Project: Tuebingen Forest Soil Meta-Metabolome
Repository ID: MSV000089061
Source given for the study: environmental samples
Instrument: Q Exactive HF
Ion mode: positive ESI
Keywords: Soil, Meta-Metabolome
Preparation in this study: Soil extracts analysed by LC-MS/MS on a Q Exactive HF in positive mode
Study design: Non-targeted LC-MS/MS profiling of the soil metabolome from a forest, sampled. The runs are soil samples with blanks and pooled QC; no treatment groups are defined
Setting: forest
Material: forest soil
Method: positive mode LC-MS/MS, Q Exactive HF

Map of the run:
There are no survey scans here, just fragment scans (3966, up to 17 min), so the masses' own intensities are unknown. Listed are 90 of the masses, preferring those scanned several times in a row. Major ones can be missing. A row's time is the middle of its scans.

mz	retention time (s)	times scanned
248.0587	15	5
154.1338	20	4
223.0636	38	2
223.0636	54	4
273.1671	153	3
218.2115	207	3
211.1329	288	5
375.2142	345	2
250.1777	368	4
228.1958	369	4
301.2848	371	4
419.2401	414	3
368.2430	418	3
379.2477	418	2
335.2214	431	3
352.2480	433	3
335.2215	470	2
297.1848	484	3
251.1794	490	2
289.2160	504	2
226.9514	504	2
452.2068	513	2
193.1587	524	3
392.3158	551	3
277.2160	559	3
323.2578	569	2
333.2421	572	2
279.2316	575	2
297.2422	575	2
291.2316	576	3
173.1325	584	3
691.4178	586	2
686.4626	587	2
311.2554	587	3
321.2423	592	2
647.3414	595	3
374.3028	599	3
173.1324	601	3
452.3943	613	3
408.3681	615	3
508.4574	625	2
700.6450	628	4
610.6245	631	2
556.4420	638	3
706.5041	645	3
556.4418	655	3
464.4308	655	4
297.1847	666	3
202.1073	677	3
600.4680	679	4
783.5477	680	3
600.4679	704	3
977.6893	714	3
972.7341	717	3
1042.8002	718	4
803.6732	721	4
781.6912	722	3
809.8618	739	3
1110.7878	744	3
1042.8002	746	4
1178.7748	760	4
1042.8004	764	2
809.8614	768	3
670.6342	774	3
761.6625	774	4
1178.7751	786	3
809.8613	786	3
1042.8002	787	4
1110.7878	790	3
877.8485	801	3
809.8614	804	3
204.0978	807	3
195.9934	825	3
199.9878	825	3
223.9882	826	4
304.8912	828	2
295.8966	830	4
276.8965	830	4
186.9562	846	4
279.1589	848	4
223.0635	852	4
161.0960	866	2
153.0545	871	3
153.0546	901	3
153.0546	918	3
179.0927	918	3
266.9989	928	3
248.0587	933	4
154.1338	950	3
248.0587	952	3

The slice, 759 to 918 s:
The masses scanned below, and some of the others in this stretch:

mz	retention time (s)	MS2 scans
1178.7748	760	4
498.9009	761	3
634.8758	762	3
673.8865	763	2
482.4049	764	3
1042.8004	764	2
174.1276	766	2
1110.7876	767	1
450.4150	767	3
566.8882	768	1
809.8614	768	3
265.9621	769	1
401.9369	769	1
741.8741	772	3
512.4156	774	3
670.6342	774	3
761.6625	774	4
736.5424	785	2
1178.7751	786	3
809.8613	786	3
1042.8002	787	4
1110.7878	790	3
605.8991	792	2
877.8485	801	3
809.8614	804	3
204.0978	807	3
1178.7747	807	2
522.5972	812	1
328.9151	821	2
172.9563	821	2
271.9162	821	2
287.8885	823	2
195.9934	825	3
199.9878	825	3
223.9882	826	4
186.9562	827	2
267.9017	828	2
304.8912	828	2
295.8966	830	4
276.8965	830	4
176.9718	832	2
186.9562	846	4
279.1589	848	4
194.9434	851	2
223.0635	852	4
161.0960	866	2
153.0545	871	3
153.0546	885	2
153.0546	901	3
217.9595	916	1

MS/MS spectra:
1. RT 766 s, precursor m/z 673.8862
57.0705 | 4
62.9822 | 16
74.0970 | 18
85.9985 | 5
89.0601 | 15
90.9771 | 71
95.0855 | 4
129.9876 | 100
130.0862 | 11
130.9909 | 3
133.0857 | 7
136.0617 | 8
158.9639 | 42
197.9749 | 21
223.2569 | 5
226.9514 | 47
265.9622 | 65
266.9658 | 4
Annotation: Reads as inorganic or metal-containing ion. (p = 0.80)

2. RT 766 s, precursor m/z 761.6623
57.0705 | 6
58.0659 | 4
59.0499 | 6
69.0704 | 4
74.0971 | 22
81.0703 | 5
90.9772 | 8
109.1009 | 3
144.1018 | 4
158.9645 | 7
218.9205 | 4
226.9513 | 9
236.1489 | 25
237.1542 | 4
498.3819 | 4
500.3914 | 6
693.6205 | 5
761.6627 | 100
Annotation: Fragments with one fitting formula: 144.1018 C7H14NO2+, 81.0703 C6H9+, 69.0704 C5H9+. No formula scored well. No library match.

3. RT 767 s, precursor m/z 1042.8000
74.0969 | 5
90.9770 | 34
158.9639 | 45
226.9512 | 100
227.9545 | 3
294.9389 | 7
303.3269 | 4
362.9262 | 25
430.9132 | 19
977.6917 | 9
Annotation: Reads as salt cluster ion. (p = 0.90)

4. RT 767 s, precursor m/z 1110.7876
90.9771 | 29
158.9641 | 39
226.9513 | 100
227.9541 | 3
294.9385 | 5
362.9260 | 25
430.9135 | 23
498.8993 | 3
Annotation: Reads as salt cluster ion. (p = 0.89)

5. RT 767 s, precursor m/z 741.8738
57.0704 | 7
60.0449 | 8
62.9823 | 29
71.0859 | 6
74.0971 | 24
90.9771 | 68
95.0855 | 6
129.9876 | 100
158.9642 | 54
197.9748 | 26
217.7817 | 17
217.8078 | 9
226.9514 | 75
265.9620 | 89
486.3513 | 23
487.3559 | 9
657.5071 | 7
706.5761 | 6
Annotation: Fragments with one fitting formula: 95.0855 C7H11+, 71.0859 C5H11+, 60.0449 C2H6NO+, 57.0704 C4H9+. No formula scored well. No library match.

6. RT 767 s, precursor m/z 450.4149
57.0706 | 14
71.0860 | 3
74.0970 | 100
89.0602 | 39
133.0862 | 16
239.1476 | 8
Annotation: Ion formula probably C25H56NO5+. (p = 0.66).
Fragment ions: 57.0706: C4H9+

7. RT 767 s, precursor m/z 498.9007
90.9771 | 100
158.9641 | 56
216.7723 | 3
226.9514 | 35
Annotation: Reads as salt cluster ion. (p = 0.96)

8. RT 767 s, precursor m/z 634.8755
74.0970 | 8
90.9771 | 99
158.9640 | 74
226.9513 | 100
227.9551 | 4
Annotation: Reads as salt cluster ion. (p = 0.80)

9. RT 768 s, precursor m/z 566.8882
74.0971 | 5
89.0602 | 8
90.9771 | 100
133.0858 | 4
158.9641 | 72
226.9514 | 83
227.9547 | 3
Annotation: Reads as salt cluster ion. (p = 0.80)

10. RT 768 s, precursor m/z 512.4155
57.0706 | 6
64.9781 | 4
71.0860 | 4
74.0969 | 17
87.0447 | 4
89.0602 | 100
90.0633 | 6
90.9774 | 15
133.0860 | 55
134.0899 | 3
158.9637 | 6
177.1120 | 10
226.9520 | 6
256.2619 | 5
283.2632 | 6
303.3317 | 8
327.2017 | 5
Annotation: Tentatively Dodecylheptaglycol, CCCCCCCCCCCCOCCOCCOCCOCCOCCOCCOCCO or a related isomer (C26H54O8, [M+NH4]+). (p = 0.59). Likely class: Organooxygen compounds.
Fragment ions: 57.0706: C4H9+; 71.0860: C5H11+; 87.0447: C4H7O2+; 89.0602: C4H9O2+; 133.0860: C6H13O3+; 177.1120: C8H17O4+; 327.2017: C14H31O8+

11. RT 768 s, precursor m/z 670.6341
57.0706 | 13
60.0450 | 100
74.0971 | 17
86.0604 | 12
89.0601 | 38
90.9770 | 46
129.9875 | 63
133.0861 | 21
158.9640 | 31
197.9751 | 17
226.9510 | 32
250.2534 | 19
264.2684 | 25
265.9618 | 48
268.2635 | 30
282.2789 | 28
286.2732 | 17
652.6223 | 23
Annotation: Probably Cer 41:0;O4, C41H83NO5, as [M+H]+. (p = 0.86).
Fragment ions: 57.0706: C4H9+; 60.0450: C2H6NO+; 74.0971: C4H12N+; 86.0604: C4H8NO+; 250.2534: C17H32N+; 264.2684: C18H34N+; 268.2635: C17H34NO+; 282.2789: C18H36NO+

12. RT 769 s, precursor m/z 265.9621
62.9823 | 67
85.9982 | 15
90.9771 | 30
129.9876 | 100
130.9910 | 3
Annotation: Reads as inorganic or metal-containing ion. (p = 0.80)

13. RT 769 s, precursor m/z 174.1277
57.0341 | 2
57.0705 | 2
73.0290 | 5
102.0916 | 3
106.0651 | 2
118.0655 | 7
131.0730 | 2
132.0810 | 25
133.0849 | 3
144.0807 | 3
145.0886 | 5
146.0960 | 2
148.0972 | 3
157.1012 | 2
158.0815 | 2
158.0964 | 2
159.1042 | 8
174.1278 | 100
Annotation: [M+H]+ of C12H15N, probably 2,2,4-Trimethyl-1,2-dihydroquinoline, CC1=CC(C)(C)Nc2ccccc21. (p = 0.74).
Structure candidates for C12H15N [M+H]+, most likely first: 2,2,4-Trimethyl-1,2-dihydroquinoline, CC1=CC(C)(C)Nc2ccccc21: 74%; other: 26%
Fragment ions: 57.0705: C4H9+; 106.0651: C7H8N+; 118.0655: C8H8N+; 132.0810: C9H10N+; 144.0807: C10H10N+; 145.0886: C10H11N+•; 146.0960: C10H12N+; 157.1012: C12H13+; 158.0964: C11H12N+; 159.1042: C11H13N+•; 174.1278: precursor

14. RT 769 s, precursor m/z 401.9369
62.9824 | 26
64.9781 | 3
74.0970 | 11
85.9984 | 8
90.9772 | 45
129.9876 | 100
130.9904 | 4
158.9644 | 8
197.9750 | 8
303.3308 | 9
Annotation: Reads as inorganic or metal-containing ion. (p = 0.80)

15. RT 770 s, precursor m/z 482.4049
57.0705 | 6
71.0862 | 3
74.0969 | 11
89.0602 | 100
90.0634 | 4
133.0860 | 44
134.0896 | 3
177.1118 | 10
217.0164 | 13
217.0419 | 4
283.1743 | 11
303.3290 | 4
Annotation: Ion C25H56NO7+, likely [M+NH4]+ of C25H52O7; structure open. (p = 0.89). Likely class: Organooxygen compounds.
Structure candidates for C25H52O7 [M+NH4]+, most likely first: CCCCCCCCCCCCCOCCOCCOCCOCCOCCOCCO: 28%; CCCCCCCCCCCC(C)OCCOCCOCCOCCOCCOCCO (in silico): 6%; other: 66%
Fragment ions: 57.0705: C4H9+

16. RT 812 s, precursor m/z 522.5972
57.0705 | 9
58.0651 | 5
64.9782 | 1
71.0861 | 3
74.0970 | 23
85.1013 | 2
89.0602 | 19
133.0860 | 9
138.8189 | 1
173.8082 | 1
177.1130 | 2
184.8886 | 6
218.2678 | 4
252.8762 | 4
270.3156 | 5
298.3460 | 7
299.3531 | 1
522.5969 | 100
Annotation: The ion is C36H76N+.

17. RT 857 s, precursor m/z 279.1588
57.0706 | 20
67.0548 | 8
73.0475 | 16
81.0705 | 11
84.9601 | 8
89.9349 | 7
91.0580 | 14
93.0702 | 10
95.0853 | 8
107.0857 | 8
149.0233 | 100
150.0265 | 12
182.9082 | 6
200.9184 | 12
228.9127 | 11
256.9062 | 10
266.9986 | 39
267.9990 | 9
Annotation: Ion C16H23O4+, likely [M+H]+ of C16H22O4; structure open. (p = 0.86).
Structure candidates for C16H22O4 [M+H]+, most likely first: Dibutyl phthalate, CCCCOC(=O)c1ccccc1C(=O)OCCCC: 14%; Diisobutyl phthalate, CC(C)COC(=O)c1ccccc1C(=O)OCC(C)C: 5%; Octyl hydrogen phthalate, CCCCCCCCOC(=O)c1ccccc1C(=O)O: 4%; other: 77%
Fragment ions: 57.0706: C4H9+; 67.0548: C5H7+; 81.0705: C6H9+; 93.0702: C7H9+; 95.0853: C7H11+; 107.0857: C8H11+; 149.0233: C8H5O3+

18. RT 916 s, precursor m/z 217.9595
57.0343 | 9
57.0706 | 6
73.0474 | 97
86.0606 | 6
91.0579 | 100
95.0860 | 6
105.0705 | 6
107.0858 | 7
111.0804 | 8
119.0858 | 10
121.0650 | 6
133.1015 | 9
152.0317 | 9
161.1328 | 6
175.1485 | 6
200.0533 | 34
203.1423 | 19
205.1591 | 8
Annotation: No formula scored well. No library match.

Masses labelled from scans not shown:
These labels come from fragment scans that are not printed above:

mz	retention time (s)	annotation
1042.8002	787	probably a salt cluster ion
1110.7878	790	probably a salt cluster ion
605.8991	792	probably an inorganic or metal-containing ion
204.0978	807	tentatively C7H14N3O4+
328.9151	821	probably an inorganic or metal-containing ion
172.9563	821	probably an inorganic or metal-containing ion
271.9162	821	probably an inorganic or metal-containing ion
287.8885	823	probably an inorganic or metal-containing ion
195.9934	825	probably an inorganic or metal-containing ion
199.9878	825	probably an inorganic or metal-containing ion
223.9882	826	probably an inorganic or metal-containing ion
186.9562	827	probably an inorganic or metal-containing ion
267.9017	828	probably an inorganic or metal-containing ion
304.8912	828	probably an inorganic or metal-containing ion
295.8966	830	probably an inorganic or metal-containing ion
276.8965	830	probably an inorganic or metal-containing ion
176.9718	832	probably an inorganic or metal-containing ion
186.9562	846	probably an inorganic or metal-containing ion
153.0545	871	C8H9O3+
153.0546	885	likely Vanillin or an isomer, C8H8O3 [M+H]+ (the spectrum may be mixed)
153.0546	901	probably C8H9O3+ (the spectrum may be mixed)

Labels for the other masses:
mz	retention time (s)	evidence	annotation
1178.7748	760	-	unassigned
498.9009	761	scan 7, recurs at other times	probably a salt cluster ion (perhaps background, or a peak's tail)
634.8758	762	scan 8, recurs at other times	probably a salt cluster ion (perhaps background, or a peak's tail)
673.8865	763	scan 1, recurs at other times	probably an inorganic or metal-containing ion (perhaps background, or a peak's tail)
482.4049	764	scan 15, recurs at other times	probably C25H52O7 [M+NH4]+ (perhaps background, or a peak's tail)
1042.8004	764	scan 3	probably a salt cluster ion
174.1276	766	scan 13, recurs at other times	likely 2,2,4-Trimethyl-1,2-dihydroquinoline, C12H15N [M+H]+, usually a lab contaminant (perhaps background, or a peak's tail)
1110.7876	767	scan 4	probably a salt cluster ion
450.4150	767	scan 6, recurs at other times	tentatively C25H56NO5+ (perhaps background, or a peak's tail)
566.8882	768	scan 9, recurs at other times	probably a salt cluster ion (perhaps background, or a peak's tail)
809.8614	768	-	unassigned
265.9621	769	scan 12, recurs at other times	probably an inorganic or metal-containing ion (perhaps background, or a peak's tail)
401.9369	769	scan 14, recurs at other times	probably an inorganic or metal-containing ion (perhaps background, or a peak's tail)
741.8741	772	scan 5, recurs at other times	unassigned (perhaps background, or a peak's tail)
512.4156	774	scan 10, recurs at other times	tentatively Dodecylheptaglycol or an isomer, C26H54O8 [M+NH4]+, usually a lab contaminant (perhaps background, or a peak's tail)
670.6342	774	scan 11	likely Cer 41:0;O4, C41H83NO5 [M+H]+
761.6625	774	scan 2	unassigned
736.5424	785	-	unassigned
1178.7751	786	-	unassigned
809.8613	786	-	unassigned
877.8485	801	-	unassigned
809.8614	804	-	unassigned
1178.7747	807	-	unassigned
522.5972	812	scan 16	probably C36H76N+
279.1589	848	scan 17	probably C16H22O4 [M+H]+
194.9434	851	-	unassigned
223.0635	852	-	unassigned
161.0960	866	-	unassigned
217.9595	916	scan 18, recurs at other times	unassigned (perhaps background, or a peak's tail)